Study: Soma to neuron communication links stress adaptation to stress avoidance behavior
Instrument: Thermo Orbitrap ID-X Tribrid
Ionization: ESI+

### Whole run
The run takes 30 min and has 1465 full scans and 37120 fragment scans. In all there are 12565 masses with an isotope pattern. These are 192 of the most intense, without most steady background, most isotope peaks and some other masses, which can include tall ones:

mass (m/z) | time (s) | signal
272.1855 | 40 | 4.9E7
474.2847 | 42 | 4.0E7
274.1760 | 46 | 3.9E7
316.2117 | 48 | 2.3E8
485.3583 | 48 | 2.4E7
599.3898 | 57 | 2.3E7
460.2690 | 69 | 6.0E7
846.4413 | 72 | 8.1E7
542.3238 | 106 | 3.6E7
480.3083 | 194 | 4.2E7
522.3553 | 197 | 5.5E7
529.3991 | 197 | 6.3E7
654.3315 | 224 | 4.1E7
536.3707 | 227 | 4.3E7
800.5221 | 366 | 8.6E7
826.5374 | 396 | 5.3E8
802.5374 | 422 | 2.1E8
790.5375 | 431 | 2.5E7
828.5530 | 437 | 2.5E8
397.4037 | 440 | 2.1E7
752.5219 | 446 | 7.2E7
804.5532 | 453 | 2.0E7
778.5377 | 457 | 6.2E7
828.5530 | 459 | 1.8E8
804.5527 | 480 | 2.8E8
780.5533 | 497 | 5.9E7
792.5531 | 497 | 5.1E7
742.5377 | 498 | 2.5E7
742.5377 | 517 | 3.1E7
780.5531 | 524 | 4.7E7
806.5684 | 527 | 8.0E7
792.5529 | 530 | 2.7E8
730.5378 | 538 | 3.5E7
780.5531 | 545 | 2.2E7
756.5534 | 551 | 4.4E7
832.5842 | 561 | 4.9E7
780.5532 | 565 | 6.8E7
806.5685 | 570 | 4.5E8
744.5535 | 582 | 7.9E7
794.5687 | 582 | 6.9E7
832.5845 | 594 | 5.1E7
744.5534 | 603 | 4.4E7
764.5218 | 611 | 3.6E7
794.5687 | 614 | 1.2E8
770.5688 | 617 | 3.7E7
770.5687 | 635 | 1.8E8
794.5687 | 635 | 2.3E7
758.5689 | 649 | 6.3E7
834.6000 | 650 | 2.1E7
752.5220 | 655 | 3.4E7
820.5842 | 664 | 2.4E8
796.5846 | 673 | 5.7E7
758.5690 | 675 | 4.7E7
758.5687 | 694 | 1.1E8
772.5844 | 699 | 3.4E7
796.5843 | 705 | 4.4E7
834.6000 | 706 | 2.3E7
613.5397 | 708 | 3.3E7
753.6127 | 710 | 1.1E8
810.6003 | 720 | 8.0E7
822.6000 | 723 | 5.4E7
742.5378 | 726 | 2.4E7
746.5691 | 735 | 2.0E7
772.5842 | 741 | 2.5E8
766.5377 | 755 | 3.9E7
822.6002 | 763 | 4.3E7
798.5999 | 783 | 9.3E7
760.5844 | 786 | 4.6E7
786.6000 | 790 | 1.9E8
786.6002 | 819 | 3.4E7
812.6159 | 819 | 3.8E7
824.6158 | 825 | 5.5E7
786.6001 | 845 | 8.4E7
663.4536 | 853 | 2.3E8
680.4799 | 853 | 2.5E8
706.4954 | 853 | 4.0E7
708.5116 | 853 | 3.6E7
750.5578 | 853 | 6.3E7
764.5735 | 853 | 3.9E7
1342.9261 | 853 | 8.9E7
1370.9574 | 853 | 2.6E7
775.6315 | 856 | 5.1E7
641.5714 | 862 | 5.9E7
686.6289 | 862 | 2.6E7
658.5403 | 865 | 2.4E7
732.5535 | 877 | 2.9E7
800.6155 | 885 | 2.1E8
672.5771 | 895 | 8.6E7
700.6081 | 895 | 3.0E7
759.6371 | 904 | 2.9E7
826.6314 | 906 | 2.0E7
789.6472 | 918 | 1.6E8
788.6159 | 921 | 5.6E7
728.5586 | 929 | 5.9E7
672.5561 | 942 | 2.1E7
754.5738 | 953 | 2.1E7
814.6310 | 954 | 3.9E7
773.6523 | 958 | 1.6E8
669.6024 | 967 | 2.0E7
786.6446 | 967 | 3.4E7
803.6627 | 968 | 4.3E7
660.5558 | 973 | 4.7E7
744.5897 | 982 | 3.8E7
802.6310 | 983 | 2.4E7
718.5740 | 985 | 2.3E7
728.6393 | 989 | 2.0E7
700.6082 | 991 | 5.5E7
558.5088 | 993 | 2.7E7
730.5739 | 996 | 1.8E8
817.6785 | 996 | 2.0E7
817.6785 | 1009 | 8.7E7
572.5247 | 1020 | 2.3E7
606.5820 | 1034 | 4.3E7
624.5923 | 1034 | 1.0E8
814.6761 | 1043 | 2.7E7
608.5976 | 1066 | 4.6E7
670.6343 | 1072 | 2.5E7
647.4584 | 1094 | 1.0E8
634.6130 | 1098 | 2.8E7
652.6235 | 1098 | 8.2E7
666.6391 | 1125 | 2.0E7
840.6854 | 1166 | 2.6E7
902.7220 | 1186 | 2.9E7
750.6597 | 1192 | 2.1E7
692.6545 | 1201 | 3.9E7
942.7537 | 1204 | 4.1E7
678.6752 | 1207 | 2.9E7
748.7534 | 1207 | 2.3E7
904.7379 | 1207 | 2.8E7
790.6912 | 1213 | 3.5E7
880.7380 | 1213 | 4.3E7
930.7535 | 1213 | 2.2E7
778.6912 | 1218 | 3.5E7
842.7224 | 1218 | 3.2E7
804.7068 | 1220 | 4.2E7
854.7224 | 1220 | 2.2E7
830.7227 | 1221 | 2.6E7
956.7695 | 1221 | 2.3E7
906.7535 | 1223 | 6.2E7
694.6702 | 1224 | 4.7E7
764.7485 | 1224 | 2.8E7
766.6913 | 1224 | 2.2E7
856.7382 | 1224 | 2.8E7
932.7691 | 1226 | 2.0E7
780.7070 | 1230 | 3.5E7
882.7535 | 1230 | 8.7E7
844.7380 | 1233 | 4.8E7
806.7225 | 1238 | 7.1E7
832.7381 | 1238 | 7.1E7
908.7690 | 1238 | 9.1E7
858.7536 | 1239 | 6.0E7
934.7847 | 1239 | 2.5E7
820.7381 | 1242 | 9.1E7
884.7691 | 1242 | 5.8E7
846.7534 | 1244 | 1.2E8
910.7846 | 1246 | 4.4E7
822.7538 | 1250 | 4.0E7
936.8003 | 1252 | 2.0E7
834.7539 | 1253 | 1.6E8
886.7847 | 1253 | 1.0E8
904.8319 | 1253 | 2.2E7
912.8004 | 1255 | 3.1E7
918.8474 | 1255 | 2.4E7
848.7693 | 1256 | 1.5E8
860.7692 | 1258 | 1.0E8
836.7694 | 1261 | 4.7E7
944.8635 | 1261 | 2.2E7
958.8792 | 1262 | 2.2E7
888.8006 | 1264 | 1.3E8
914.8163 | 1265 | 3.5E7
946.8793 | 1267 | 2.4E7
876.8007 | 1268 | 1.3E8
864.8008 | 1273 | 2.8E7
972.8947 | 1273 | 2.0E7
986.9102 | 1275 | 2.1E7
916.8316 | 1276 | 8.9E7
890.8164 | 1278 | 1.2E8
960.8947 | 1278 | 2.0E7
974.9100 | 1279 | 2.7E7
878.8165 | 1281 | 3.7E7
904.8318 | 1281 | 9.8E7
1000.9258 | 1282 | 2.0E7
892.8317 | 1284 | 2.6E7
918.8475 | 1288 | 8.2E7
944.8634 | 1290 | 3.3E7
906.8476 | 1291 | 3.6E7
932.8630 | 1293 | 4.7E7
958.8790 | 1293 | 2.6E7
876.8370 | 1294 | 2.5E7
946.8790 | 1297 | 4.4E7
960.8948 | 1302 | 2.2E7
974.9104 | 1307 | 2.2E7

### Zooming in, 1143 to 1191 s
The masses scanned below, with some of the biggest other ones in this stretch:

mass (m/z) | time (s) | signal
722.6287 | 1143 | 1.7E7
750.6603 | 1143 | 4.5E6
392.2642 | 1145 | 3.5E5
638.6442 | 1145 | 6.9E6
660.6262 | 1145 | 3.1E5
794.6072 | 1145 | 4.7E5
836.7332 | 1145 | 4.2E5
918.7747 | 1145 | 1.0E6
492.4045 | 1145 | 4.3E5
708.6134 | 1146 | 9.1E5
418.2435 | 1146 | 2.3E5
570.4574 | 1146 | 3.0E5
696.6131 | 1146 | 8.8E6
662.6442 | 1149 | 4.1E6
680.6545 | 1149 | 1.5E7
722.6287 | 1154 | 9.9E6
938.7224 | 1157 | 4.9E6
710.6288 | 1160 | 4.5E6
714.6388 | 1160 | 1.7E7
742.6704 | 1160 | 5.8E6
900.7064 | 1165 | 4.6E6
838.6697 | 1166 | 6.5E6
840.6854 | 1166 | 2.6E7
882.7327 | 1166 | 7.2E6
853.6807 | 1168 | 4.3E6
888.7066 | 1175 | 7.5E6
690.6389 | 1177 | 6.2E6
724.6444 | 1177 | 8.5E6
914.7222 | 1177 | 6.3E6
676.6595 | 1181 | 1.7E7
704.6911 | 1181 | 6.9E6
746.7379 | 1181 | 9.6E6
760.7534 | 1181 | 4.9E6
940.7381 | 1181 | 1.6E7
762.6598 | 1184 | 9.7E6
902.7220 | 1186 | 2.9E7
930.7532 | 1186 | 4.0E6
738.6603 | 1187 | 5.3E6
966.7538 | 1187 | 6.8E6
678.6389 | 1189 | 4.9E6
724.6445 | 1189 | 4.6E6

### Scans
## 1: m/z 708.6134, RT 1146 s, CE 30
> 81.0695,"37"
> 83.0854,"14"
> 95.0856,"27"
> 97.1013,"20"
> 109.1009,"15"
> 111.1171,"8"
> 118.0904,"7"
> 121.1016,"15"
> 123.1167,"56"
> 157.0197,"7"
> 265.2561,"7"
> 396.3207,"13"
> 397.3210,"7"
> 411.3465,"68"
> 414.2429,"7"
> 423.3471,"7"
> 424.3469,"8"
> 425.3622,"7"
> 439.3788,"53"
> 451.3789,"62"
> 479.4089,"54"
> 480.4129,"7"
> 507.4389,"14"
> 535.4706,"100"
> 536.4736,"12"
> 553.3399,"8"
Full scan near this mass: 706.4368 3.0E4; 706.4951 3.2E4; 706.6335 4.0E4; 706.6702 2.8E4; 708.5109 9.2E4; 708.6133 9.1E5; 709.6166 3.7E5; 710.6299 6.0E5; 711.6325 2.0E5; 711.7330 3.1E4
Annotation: C43H82NO6+; most likely C43H78O6 as [M+NH4]+. No structure assigned. Class: Glycerolipids.
Peaks: 535.4706: C34H63O4+ | 507.4389: C32H59O4+ | 479.4089: C30H55O4+ | 425.3622: C26H49O4+ | 423.3471: C26H47O4+ | 411.3465: C25H47O4+ | 123.1167: C9H15+ | 121.1016: C9H13+ | 111.1171: C8H15+ | 109.1009: C8H13+ | 97.1013: C7H13+ | 95.0856: C7H11+ | 83.0854: C6H11+ | 81.0695: C6H9+

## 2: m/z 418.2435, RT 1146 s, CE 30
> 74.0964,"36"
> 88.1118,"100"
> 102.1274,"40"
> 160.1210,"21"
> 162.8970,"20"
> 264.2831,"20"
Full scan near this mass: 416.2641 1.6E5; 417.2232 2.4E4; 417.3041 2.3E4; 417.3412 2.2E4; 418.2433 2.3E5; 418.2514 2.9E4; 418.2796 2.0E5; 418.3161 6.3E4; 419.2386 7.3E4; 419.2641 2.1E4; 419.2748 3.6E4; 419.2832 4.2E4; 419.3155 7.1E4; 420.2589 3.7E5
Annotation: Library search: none. Tentative formulas, best first: C20H36NO8+ 0.44. Low-mass fragments fit 102.1274 C6H16N+, 88.1118 C5H14N+, 74.0964 C4H12N+. The spectrum may be mixed.

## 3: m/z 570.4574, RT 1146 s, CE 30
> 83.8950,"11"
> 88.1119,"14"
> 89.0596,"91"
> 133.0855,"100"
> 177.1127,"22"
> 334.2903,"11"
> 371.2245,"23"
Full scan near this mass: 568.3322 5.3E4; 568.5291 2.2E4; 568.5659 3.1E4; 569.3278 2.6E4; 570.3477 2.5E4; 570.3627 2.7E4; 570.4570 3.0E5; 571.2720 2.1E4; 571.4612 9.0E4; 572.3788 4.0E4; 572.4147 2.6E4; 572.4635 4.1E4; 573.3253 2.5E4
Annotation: C29H64NO9+; most likely C29H60O9 as [M+NH4]+. No structure assigned. Class: Organooxygen compounds.
Peaks: 177.1127: C8H17O4+ | 133.0855: C6H13O3+ | 89.0596: C4H9O2+
Ranked candidates for C29H60O9 [M+NH4]+: CCCCCCCCCCCC(C)OCCOCCOCCOCCOCCOCCOCCOCCO 0.26 | CCCCCCCCCCCCCOCCOCCOCCOCCOCCOCCOCCOCCO 0.14 | CCCCCCCCCCC(CC)OCCOCCOCCOCCOCCOCCOCCOCCO (in silico) 0.04 | CCCCCCC(CCCCCC)OCCOCCOCCOCCOCCOCCOCCOCCO (in silico) 0.03 | something else 0.53

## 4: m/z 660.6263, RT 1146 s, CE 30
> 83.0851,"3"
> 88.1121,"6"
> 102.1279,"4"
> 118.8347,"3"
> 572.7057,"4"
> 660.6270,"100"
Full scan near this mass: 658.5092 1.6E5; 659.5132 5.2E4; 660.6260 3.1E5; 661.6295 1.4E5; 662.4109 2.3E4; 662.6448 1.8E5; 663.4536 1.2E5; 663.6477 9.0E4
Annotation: Tentatively the lipid Cer 41:0;O2 (C41H83NO3, [M+Na]+). Another ion of the same compound would help confirm this.
Peaks: 660.6270: C41H83NNaO3+ precursor | 102.1279: C6H16N+ | 88.1121: C5H14N+ | 83.0851: C6H11+

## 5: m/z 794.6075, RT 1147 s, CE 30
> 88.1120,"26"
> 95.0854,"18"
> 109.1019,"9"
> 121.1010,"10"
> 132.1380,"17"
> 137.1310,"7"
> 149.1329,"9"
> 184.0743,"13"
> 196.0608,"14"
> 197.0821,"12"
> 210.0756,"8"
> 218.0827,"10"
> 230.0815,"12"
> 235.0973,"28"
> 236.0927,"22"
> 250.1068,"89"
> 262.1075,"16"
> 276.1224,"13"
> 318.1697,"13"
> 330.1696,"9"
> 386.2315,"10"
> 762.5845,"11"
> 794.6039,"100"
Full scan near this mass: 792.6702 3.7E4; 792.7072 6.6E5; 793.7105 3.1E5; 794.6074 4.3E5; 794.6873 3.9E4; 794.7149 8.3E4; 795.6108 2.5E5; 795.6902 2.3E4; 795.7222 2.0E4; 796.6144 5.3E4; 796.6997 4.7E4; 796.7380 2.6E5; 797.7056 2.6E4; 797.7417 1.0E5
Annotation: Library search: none. No confident formula. Low-mass fragments fit 132.1380 C7H18NO+, 121.1010 C9H13+, 95.0854 C7H11+, 88.1120 C5H14N+.

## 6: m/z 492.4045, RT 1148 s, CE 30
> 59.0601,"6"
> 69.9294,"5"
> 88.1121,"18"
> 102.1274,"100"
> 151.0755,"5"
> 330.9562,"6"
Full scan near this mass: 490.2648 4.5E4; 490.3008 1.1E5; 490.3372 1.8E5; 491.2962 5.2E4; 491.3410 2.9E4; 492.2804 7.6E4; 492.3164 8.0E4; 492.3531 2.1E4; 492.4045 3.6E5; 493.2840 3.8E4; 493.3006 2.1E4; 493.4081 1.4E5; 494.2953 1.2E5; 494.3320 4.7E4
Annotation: Ion formula probably C30H54NO4+.
Peaks: 151.0755: C9H11O2+ | 102.1274: C6H16N+ | 88.1121: C5H14N+

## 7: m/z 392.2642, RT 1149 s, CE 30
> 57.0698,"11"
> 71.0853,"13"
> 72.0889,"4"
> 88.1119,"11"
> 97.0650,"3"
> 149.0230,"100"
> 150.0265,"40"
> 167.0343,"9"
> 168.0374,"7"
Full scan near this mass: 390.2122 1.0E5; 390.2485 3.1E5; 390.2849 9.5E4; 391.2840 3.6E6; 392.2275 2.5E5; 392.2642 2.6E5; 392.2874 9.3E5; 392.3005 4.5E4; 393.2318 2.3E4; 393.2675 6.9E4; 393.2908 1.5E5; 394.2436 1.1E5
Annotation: Ion formula probably C19H38NO7+. Another ion of the same compound would help confirm this. The spectrum may be mixed.
Peaks: 167.0343: C8H7O4+ | 149.0230: C8H5O3+ | 88.1119: C5H14N+ | 71.0853: C5H11+ | 57.0698: C4H9+

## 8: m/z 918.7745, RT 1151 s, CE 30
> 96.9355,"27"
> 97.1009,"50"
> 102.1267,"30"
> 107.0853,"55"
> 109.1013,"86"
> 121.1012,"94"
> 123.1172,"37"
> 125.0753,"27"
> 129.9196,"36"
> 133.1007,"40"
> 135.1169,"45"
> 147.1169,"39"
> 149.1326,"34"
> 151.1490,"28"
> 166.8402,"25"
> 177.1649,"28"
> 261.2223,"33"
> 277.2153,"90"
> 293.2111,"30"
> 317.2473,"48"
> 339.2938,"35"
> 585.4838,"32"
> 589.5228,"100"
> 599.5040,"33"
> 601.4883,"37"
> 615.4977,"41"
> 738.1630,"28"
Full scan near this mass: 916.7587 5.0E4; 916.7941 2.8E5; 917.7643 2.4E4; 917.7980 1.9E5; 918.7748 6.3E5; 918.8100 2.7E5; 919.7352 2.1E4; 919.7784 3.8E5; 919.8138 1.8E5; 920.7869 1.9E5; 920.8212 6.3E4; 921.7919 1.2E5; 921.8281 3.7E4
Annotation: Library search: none. No confident formula. Low-mass fragments fit 149.1326 C11H17+, 147.1169 C11H15+, 135.1169 C10H15+, 133.1007 C10H13+, 121.1012 C9H13+, 109.1013 C8H13+, 107.0853 C8H11+, 97.1009 C7H13+.

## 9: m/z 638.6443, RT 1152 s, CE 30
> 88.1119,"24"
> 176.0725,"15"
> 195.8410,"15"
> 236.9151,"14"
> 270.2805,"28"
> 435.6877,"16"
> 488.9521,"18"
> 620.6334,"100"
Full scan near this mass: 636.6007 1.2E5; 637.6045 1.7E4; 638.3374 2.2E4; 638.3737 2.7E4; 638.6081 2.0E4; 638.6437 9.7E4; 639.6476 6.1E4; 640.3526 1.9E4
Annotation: Elutes with scan 4, and together they fit one molecule, C41H83NO3, as [M+Na]+ there and [M+H]+ here. Tentatively the lipid Cer 41:0;O2 (C41H83NO3, [M+H]+). This scan alone may not settle the call.
Peaks: 620.6334: C41H82NO2+ | 88.1119: C5H14N+

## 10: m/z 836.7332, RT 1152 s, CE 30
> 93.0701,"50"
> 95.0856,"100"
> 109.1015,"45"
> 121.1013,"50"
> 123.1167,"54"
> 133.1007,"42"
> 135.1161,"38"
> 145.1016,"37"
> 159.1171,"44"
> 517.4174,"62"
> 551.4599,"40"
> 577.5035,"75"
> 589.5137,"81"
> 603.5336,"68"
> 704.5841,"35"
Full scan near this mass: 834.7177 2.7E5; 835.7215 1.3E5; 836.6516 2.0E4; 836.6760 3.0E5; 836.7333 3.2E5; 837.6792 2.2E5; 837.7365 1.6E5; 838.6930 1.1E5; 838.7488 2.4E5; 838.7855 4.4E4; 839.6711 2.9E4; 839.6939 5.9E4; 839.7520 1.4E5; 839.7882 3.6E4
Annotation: Ion formula probably C51H98NO7+.
Peaks: 603.5336: C39H71O4+ | 577.5035: C33H69O7+ | 159.1171: C12H15+ | 145.1016: C11H13+ | 135.1161: C10H15+ | 133.1007: C10H13+ | 123.1167: C9H15+ | 121.1013: C9H13+ | 109.1015: C8H13+ | 95.0856: C7H11+ | 93.0701: C7H9+

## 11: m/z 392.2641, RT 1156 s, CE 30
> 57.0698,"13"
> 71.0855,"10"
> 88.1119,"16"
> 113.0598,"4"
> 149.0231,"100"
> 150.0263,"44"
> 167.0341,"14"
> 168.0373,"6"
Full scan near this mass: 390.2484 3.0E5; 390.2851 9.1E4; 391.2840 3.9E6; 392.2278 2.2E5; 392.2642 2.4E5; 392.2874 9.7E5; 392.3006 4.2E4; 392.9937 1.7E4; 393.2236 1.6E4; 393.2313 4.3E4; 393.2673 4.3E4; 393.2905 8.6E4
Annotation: Ion formula probably C19H38NO7+. Another ion of the same compound would help confirm this. The spectrum may be mixed.
Peaks: 167.0341: C8H7O4+ | 149.0231: C8H5O3+ | 88.1119: C5H14N+ | 71.0855: C5H11+ | 57.0698: C4H9+

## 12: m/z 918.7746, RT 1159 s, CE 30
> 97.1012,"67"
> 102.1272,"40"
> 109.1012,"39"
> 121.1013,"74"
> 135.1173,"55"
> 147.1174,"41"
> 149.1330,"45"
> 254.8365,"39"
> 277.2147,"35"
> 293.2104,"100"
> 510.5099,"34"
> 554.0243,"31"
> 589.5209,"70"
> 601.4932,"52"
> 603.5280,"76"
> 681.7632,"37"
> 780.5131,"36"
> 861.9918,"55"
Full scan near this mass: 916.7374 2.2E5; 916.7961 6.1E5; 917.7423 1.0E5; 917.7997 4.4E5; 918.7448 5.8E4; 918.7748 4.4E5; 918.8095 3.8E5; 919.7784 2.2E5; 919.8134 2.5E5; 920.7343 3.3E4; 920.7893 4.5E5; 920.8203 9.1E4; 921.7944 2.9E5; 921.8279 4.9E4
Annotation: Ion formula probably C56H104NO8+. Another ion of the same compound would help confirm this.
Peaks: 293.2104: C18H29O3+ | 277.2147: C18H29O2+ | 149.1330: C11H17+ | 147.1174: C11H15+ | 135.1173: C10H15+ | 121.1013: C9H13+ | 109.1012: C8H13+ | 102.1272: C6H16N+ | 97.1012: C7H13+

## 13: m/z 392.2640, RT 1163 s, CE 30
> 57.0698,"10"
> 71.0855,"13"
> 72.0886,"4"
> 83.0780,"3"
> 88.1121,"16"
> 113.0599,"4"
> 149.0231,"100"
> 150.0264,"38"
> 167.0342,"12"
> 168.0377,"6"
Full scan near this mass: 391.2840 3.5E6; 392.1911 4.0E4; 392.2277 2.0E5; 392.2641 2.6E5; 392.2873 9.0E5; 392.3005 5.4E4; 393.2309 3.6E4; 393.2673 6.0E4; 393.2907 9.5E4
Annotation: Ion formula probably C19H38NO7+. Another ion of the same compound would help confirm this. The spectrum may be mixed.
Peaks: 167.0342: C8H7O4+ | 149.0231: C8H5O3+ | 88.1121: C5H14N+ | 71.0855: C5H11+ | 57.0698: C4H9+

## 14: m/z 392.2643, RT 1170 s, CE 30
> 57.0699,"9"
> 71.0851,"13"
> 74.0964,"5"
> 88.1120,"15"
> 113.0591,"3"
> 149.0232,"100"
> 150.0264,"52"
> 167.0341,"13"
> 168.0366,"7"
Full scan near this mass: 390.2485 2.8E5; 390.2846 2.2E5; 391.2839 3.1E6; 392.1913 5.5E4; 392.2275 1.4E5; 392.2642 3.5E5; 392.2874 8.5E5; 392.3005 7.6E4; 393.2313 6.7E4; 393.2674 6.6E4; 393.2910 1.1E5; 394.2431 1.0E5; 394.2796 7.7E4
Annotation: Ion formula probably C19H38NO7+. Another ion of the same compound would help confirm this. The spectrum may be mixed.
Peaks: 167.0341: C8H7O4+ | 149.0232: C8H5O3+ | 88.1120: C5H14N+ | 74.0964: C4H12N+ | 71.0851: C5H11+ | 57.0699: C4H9+

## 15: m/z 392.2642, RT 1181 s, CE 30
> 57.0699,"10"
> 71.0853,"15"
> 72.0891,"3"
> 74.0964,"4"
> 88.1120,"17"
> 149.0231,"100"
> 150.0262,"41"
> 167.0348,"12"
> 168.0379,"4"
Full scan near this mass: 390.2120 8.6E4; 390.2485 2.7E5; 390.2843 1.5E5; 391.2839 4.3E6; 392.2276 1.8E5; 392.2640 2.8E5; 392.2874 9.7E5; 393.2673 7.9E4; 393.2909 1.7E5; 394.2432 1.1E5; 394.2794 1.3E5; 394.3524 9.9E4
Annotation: Ion formula probably C19H38NO7+. Another ion of the same compound would help confirm this. The spectrum may be mixed.
Peaks: 149.0231: C8H5O3+ | 88.1120: C5H14N+ | 74.0964: C4H12N+ | 71.0853: C5H11+ | 57.0699: C4H9+

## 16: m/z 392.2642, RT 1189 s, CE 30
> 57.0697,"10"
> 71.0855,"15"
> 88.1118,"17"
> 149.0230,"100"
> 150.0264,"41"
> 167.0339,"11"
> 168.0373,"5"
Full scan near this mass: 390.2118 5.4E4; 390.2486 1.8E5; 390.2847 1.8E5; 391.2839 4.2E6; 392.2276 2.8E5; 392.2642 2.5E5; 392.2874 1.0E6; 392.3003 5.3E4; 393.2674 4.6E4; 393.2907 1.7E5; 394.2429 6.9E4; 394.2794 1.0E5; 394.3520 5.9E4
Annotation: Ion formula probably C19H38NO7+. Another ion of the same compound would help confirm this. The spectrum may be mixed.
Peaks: 167.0339: C8H7O4+ | 149.0230: C8H5O3+ | 88.1118: C5H14N+ | 71.0855: C5H11+ | 57.0697: C4H9+

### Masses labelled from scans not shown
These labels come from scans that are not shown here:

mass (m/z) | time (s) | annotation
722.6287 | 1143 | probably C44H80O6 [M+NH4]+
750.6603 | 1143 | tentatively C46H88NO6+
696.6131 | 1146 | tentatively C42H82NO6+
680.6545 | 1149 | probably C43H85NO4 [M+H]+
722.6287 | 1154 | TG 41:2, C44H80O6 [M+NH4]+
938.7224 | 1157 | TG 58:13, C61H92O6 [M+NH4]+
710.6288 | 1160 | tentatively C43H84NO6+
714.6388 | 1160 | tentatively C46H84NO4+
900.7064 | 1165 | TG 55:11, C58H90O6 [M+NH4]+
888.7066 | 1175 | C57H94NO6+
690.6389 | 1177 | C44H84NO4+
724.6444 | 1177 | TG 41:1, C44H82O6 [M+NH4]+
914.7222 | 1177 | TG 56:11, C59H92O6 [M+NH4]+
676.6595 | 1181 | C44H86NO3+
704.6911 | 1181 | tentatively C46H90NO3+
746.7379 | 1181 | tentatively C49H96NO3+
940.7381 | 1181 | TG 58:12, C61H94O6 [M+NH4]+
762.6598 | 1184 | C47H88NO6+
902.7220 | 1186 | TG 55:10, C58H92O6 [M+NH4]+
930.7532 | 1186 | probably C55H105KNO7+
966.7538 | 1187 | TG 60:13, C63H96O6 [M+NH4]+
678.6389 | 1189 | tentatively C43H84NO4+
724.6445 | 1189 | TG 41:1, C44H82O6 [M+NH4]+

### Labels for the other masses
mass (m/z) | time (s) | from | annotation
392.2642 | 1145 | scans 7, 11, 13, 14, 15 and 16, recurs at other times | tentatively C19H38NO7+ (the spectrum may be mixed) (perhaps background, or a peak's tail)
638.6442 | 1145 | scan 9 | tentatively Cer 41:0;O2, C41H83NO3 [M+H]+
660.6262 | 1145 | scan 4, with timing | probably [M+Na]+ of the molecule that gives 638.6442 (tentatively Cer 41:0;O2)
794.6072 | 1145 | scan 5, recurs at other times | unknown (perhaps background, or a peak's tail)
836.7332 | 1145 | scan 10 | tentatively C51H98NO7+
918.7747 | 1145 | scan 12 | tentatively C56H104NO8+
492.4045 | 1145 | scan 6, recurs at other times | tentatively C30H54NO4+ (perhaps background, or a peak's tail)
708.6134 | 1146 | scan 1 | probably C43H78O6 [M+NH4]+
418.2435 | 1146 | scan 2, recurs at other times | unknown (perhaps background, or a peak's tail)
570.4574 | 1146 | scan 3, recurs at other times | probably C29H60O9 [M+NH4]+ (perhaps background, or a peak's tail)
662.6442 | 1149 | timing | probably [M+H-H2O]+ of the molecule that gives 680.6545 (C43H85NO4)
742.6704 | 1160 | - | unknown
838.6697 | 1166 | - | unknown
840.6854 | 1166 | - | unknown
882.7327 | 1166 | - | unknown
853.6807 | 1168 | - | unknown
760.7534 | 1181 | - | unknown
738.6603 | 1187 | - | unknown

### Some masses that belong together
- At 1145 s, 2 masses probably come from one molecule, tentatively Cer 41:0;O2 (C41H83NO3): 638.6442 [M+H]+ and 660.6262 [M+Na]+.
- At 1149 s, 2 masses probably come from one molecule, C43H85NO4: 680.6545 [M+H]+ and 662.6442 [M+H-H2O]+.